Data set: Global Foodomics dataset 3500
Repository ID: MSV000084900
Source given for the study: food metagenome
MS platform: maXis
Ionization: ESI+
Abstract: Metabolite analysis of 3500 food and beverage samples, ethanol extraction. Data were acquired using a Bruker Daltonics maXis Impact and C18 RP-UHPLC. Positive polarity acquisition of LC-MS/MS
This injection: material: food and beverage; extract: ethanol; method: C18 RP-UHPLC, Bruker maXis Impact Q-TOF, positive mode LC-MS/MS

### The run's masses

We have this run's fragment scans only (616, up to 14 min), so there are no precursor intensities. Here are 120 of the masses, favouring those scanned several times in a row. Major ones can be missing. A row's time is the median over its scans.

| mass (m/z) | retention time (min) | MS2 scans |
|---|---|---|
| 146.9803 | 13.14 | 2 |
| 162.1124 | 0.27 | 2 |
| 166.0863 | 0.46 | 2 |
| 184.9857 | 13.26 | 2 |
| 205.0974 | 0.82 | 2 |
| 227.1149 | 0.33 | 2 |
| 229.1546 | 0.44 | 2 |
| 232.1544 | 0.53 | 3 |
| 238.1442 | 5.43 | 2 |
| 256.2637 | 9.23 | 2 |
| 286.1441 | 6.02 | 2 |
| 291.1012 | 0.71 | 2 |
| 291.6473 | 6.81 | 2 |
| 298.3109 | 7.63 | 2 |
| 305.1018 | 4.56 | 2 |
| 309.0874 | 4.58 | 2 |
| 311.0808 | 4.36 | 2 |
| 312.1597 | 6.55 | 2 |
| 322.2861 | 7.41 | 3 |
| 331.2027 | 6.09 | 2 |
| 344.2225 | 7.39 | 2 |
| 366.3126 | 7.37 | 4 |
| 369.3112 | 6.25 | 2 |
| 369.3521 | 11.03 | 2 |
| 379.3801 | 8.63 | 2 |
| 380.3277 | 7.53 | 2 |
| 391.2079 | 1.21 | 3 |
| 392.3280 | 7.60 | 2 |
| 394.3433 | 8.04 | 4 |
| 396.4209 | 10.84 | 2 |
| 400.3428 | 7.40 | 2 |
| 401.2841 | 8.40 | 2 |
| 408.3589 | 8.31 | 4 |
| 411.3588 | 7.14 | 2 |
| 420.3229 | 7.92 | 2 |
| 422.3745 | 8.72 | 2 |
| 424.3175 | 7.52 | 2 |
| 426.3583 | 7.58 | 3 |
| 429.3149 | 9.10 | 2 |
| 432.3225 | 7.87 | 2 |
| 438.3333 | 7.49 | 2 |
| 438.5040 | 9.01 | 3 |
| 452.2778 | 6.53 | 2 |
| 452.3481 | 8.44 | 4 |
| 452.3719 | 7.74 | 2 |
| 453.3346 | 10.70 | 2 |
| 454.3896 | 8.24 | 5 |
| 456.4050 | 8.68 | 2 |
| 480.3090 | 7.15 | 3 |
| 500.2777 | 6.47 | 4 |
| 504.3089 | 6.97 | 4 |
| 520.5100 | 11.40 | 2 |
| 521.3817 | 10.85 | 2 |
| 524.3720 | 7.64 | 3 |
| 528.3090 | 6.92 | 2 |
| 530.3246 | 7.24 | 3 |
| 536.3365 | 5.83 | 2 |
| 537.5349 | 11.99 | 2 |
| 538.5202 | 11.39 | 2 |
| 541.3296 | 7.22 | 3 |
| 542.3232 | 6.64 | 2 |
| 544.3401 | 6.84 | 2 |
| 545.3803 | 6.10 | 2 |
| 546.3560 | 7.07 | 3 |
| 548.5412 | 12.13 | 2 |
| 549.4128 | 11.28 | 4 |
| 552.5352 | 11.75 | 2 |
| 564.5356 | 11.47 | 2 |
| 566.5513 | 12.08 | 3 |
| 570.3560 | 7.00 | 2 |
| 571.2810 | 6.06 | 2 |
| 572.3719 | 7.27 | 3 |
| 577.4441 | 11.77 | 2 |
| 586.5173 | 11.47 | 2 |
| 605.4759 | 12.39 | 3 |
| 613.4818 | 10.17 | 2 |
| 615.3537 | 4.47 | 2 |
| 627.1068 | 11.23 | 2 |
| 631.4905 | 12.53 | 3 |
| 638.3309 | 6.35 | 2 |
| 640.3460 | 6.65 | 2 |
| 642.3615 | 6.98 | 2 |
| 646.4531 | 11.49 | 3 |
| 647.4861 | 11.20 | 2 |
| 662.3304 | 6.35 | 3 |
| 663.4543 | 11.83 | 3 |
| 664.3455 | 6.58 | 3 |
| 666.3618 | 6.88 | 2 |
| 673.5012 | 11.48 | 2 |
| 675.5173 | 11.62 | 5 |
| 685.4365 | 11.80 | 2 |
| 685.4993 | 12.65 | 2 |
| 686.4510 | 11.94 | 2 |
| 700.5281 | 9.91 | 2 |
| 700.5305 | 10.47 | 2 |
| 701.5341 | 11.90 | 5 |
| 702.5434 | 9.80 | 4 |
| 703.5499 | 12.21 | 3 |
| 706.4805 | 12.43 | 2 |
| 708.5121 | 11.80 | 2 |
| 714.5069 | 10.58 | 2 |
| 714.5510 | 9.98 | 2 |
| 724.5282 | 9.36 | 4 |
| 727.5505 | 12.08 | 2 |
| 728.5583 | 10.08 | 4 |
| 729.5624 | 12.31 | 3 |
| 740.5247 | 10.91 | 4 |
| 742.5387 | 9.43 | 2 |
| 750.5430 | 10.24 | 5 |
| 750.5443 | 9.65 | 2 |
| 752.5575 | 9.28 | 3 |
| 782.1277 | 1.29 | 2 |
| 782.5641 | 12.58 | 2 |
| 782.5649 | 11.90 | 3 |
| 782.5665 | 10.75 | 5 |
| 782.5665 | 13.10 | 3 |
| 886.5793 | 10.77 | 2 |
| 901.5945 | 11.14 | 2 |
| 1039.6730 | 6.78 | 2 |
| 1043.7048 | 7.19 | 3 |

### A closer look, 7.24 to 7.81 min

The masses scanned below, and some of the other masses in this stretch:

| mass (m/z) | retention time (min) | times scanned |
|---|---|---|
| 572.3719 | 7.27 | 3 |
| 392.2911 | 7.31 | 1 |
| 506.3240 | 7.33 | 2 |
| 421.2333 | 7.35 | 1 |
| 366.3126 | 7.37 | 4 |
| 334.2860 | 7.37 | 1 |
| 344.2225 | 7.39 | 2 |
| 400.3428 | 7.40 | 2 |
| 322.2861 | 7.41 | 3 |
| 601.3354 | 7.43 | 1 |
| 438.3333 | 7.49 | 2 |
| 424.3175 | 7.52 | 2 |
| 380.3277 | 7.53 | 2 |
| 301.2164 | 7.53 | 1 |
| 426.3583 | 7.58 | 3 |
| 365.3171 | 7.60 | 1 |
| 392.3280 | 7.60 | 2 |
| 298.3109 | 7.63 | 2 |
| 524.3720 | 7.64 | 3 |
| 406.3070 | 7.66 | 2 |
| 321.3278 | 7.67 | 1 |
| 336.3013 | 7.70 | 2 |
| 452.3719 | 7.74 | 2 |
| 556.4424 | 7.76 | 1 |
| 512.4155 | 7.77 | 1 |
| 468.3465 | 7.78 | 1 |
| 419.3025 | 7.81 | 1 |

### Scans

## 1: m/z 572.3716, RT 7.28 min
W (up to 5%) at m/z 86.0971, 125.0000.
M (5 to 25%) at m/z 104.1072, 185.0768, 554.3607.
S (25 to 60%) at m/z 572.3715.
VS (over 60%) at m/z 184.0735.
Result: lysophosphatidylcholine; LPC 22:4; C30H54NO7P; [M+H]+.
Peak assignments:
  m/z 572.3715 C30H55NO7P+ precursor
  m/z 554.3607 C30H53NO6P+ (loss of H2O)
  m/z 184.0735 C5H15NO4P+
  m/z 125.0000 C2H6O4P+
  m/z 104.1072 C5H14NO+

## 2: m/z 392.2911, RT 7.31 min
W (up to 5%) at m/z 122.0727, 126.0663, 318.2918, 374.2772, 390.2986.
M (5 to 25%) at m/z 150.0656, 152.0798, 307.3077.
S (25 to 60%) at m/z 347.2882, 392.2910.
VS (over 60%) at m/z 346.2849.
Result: Precursor loses CH2O2 to 346.2849. Ranked ion formulas (unconfirmed): C22H38N3O3+, score 0.82. Top candidate: [M+H]+ of C22H37N3O3. Assuming C22H38N3O3+: fragments: 346.2849 C21H36N3O+, 150.0656 C7H8N3O+, 126.0663 C5H8N3O+.

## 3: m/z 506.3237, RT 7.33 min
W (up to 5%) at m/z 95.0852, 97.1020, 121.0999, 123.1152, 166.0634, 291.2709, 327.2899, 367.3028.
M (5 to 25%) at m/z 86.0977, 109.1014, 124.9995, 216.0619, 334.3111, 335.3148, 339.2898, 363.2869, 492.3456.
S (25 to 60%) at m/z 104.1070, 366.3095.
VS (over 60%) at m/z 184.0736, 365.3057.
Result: The ion is C25H49NO7P+. Class: Glycerophospholipids.
Peak assignments:
  m/z 365.3057 C23H41O3+
  m/z 339.2898 C21H39O3+
  m/z 334.3111 C22H40NO+
  m/z 327.2899 C20H39O3+
  m/z 184.0736 C5H15NO4P+
  m/z 124.9995 C2H6O4P+
  m/z 109.1014 C8H13+
  m/z 104.1070 C5H14NO+
  m/z 97.1020 C7H13+

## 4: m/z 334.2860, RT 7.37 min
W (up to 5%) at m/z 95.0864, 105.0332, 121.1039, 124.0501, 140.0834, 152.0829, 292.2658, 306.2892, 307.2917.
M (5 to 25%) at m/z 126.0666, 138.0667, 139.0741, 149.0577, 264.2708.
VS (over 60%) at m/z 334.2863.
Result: Small ions: 138.0667 C6H8N3O+, 126.0666 C5H8N3O+, 124.0501 C5H6N3O+.

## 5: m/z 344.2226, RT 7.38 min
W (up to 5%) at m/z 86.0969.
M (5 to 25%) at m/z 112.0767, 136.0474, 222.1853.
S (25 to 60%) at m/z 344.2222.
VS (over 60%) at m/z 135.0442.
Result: Piperolein B, C21H29NO3, [M+H]+, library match (level 2). SMILES O=C(CCCCCCC=Cc1ccc2c(c1)OCO2)N1CCCCC1.
Peak assignments:
  m/z 344.2222 C21H30NO3+ precursor
  m/z 222.1853 C14H24NO+ (*C=CCCCCCCC(=O)N1CCCCC1)
  m/z 135.0442 C8H7O2+
  m/z 112.0767 C6H10NO+ (*C(=O)N1CCCCC1)
  m/z 86.0969 C5H12N+ (*N1CCCCC1)

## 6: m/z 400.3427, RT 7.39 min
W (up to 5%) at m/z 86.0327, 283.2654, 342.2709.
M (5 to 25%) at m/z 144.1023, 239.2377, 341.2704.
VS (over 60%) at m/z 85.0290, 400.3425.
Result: The ion is C23H46NO4+.
Peak assignments:
  m/z 400.3425 C23H46NO4+ precursor
  m/z 341.2704 C20H37O4+ (loss of C3H9N)
  m/z 239.2377 C16H31O+
  m/z 144.1023 C7H14NO2+
  m/z 85.0290 C4H5O2+

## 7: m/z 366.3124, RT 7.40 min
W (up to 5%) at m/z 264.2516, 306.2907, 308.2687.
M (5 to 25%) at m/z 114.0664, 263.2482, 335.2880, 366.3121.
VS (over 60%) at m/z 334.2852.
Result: Likely formula C21H39N3O2 ([M+H]+, ion C21H40N3O2+).
Peak assignments:
  m/z 366.3121 C21H40N3O2+ precursor
  m/z 334.2852 C20H36N3O+ (loss of CH4O)
  m/z 306.2907 C19H36N3+ (loss of C2H4O2)
  m/z 263.2482 C17H31N2+
  m/z 114.0664 C4H8N3O+

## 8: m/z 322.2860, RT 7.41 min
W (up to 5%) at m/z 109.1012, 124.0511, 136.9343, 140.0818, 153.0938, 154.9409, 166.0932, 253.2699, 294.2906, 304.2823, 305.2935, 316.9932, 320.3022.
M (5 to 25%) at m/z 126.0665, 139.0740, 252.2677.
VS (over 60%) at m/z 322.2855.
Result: Tentative composition C19H36N3O+.
Peak assignments:
  m/z 322.2855 C19H36N3O+ precursor
  m/z 294.2906 C18H36N3+ (loss of CO)
  m/z 140.0818 C6H10N3O+
  m/z 139.0740 C6H9N3O+•
  m/z 126.0665 C5H8N3O+
  m/z 124.0511 C5H6N3O+
  m/z 109.1012 C8H13+

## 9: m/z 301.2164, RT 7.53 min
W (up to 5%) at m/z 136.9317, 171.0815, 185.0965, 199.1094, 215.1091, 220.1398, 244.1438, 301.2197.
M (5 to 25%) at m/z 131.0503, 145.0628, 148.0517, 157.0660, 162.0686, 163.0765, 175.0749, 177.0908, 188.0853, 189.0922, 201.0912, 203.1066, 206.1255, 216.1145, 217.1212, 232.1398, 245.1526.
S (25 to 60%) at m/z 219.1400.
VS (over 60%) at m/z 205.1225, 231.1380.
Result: The ion is C20H29O2+.
Peak assignments:
  m/z 301.2197 C20H29O2+ precursor
  m/z 231.1380 C15H19O2+ (loss of C5H10)
  m/z 216.1145 C14H16O2+•
  m/z 205.1225 C13H17O2+ (loss of C7H12)
  m/z 203.1066 C13H15O2+ (loss of C7H14)
  m/z 201.0912 C13H13O2+
  m/z 189.0922 C12H13O2+
  m/z 185.0965 C13H13O+
  m/z 177.0908 C11H13O2+
  m/z 175.0749 C11H11O2+
  m/z 171.0815 C12H11O+
  m/z 163.0765 C10H11O2+
  m/z 162.0686 C10H10O2+•
  m/z 148.0517 C9H8O2+•
  m/z 131.0503 C9H7O+
Candidates for C20H28O2 [M+H]+, with the chance of each:
  C=C(C)c1cc2c(c(OC)c1O)C1(C)CCCC(C)(C)C1C2 (0.09)
  COc1c(C(C)C)cc2c(c1O)C1=C(CC2)C(C)(C)CCC1 (in silico) (0.03)
  none of these (0.88)

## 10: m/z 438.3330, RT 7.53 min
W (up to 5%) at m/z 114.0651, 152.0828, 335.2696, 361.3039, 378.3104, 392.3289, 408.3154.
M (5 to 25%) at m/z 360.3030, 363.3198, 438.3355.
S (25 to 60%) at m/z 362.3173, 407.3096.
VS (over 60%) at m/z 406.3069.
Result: Likely formula C24H43N3O4 ([M+H]+, ion C24H44N3O4+). Class: Carboxylic acids and derivatives.
Peak assignments:
  m/z 438.3355 C24H44N3O4+ precursor
  m/z 406.3069 C23H40N3O3+ (loss of CH4O)
  m/z 362.3173 C22H40N3O+ (loss of C2H4O3)
  m/z 335.2696 C20H35N2O2+

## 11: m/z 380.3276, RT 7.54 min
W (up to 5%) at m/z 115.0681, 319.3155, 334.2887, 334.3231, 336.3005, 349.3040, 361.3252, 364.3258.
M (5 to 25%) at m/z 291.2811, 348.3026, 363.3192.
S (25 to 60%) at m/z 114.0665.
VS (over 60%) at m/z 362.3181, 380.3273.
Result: Likely formula C22H41N3O2 ([M+H]+, ion C22H42N3O2+).
Peak assignments:
  m/z 380.3273 C22H42N3O2+ precursor
  m/z 362.3181 C22H40N3O+ (loss of H2O)
  m/z 348.3026 C21H38N3O+ (loss of CH4O)
  m/z 336.3005 C20H38N3O+ (loss of C2H4O)
  m/z 334.3231 C21H40N3+ (loss of CH2O2)
  m/z 114.0665 C4H8N3O+

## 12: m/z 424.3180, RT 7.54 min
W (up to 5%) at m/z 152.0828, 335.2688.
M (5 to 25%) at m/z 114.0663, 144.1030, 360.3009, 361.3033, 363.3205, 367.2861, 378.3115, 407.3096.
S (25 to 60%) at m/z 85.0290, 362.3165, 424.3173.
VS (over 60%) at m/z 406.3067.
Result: Likely formula C23H41N3O4 ([M+H]+, ion C23H42N3O4+).
Peak assignments:
  m/z 424.3173 C23H42N3O4+ precursor
  m/z 406.3067 C23H40N3O3+ (loss of H2O)
  m/z 378.3115 C22H40N3O2+ (loss of CH2O2)
  m/z 367.2861 C22H39O4+ (loss of CH3N3)
  m/z 362.3165 C22H40N3O+ (loss of CH2O3)
  m/z 360.3009 C22H38N3O+ (loss of CH2O2 + H2O)
  m/z 152.0828 C7H10N3O+
  m/z 144.1030 C7H14NO2+
  m/z 114.0663 C4H8N3O+
  m/z 85.0290 C4H5O2+

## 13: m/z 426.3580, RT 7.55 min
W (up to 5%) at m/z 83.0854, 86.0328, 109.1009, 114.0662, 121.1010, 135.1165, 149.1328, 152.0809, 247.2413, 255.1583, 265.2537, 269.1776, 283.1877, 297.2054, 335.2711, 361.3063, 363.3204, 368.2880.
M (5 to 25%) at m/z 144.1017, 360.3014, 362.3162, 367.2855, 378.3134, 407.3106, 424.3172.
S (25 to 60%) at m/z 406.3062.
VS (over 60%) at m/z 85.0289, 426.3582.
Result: acylcarnitine; CAR 18:1; C25H47NO4; [M+H]+.
Peak assignments:
  m/z 426.3582 C25H48NO4+ precursor
  m/z 378.3134 C24H42O3+•
  m/z 367.2855 C22H39O4+ (loss of C3H9N)
  m/z 360.3014 C24H40O2+•
  m/z 265.2537 C18H33O+
  m/z 149.1328 C11H17+
  m/z 144.1017 C7H14NO2+
  m/z 135.1165 C10H15+
  m/z 85.0289 C4H5O2+

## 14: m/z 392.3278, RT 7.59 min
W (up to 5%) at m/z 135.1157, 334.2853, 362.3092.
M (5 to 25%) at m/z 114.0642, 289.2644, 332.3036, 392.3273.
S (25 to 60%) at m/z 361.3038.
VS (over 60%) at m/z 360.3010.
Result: Precursor loses CH4O to 360.3010. Ranked ion formulas (unconfirmed): C23H42N3O2+, score 0.29.

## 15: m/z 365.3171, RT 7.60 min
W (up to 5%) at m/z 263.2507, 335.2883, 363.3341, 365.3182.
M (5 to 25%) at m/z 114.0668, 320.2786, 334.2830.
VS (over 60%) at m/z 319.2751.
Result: Tentative composition C22H41N2O2+. Possibly formed in the source.
Peak assignments:
  m/z 365.3182 C22H41N2O2+ precursor
  m/z 319.2751 C20H35N2O+ (loss of C2H6O)

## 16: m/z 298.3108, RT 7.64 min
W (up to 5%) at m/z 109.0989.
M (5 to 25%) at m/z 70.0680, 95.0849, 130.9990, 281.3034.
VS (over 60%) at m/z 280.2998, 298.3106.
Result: Likely formula C19H39NO ([M+H]+, ion C19H40NO+).
Peak assignments:
  m/z 298.3106 C19H40NO+ precursor
  m/z 280.2998 C19H38N+ (loss of H2O)
  m/z 95.0849 C7H11+

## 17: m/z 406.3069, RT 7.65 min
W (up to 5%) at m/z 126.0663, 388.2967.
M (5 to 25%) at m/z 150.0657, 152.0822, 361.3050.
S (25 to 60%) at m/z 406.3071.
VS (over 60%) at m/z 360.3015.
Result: The ion is C23H40N3O3+.
Peak assignments:
  m/z 406.3071 C23H40N3O3+ precursor
  m/z 388.2967 C23H38N3O2+ (loss of H2O)
  m/z 360.3015 C22H38N3O+ (loss of CH2O2)
  m/z 152.0822 C7H10N3O+
  m/z 150.0657 C7H8N3O+
  m/z 126.0663 C5H8N3O+

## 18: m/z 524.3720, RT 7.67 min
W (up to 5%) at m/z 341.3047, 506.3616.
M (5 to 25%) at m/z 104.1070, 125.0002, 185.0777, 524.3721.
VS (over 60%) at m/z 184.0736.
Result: lysophosphatidylcholine; LPC 18:0; C26H54NO7P; [M+H]+.
Peak assignments:
  m/z 524.3721 C26H55NO7P+ precursor
  m/z 506.3616 C26H53NO6P+ (loss of H2O)
  m/z 341.3047 C21H41O3+
  m/z 184.0736 C5H15NO4P+
  m/z 125.0002 C2H6O4P+
  m/z 104.1070 C5H14NO+

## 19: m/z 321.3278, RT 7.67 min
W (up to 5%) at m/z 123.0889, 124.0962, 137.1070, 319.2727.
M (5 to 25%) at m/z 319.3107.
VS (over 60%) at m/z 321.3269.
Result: Small ions: 137.1070 C8H13N2+. Ranked ion formulas (unconfirmed): C21H41N2+, score 0.12.

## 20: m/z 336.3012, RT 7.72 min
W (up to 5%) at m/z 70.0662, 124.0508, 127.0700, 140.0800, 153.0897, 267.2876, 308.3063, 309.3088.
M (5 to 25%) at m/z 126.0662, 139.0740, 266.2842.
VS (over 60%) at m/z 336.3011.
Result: Likely formula C20H37N3O ([M+H]+, ion C20H38N3O+).
Peak assignments:
  m/z 336.3011 C20H38N3O+ precursor
  m/z 308.3063 C19H38N3+ (loss of CO)
  m/z 266.2842 C18H36N+ (loss of C2H2N2O)
  m/z 139.0740 C6H9N3O+•
  m/z 126.0662 C5H8N3O+
  m/z 124.0508 C5H6N3O+

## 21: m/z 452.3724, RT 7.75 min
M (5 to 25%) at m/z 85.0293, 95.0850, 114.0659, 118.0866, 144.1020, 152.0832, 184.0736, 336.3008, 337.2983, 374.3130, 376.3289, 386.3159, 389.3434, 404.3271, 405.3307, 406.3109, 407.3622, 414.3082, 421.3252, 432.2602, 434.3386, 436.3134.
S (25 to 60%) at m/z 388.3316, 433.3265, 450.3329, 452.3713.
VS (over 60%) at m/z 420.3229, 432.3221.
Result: Small ions: 144.1020 C7H14NO2+, 118.0866 C5H12NO2+, 114.0659 C4H8N3O+.

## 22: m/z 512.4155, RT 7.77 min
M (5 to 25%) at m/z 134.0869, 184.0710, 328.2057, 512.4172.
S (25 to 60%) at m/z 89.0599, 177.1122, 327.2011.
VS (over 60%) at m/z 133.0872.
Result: The ion is C26H58NO8+. A better scan would help confirm this.

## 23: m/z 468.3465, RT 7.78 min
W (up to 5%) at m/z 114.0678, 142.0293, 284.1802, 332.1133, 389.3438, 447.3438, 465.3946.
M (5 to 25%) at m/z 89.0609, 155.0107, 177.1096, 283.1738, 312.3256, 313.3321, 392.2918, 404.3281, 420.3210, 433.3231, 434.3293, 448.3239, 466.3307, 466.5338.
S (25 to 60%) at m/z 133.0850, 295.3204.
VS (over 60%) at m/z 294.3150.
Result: Likely the lipid LPE O-18:0 (C23H50NO6P, [M+H]+). A better scan would help confirm this.
Peak assignments:
  m/z 404.3281 C22H47NO3P+ (loss of CH2O2 + H2O)
  m/z 392.2918 C20H43NO4P+ (loss of C3H8O2)
  m/z 312.3256 C20H42NO+
  m/z 294.3150 C20H40N+
  m/z 155.0107 C3H8O5P+

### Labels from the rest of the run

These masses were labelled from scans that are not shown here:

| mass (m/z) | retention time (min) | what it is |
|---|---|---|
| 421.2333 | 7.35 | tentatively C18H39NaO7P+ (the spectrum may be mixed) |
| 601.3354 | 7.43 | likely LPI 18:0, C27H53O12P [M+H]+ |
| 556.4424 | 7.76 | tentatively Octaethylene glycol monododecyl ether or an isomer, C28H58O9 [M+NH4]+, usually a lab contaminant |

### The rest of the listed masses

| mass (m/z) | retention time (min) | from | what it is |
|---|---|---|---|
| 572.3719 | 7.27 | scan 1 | LPC 22:4, C30H54NO7P [M+H]+ |
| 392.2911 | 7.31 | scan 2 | not assigned |
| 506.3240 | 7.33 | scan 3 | C25H49NO7P+ |
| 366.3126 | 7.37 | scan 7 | probably C21H39N3O2 [M+H]+ |
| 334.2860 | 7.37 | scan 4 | not assigned |
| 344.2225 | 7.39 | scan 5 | putatively Piperolein B, C21H29NO3 [M+H]+ |
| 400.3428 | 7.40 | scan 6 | C23H46NO4+ |
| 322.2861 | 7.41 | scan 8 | tentatively C19H36N3O+ |
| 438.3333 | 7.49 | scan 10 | probably C24H43N3O4 [M+H]+ |
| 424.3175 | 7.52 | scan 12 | probably C23H41N3O4 [M+H]+ |
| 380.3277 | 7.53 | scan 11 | probably C22H41N3O2 [M+H]+ |
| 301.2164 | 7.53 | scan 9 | C20H29O2+ |
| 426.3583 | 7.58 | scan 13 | CAR 18:1, C25H47NO4 [M+H]+ |
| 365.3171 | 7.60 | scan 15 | tentatively C22H41N2O2+ |
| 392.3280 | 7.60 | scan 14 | not assigned |
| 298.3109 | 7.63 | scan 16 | probably C19H39NO [M+H]+ |
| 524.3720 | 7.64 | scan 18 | LPC 18:0, C26H54NO7P [M+H]+ |
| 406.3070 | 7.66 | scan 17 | C23H40N3O3+ |
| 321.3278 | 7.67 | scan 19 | not assigned |
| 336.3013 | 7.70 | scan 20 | probably C20H37N3O [M+H]+ |
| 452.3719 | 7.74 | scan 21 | not assigned |
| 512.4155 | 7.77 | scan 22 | probably C26H58NO8+ |
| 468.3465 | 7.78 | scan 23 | likely LPE O-18:0, C23H50NO6P [M+H]+ |
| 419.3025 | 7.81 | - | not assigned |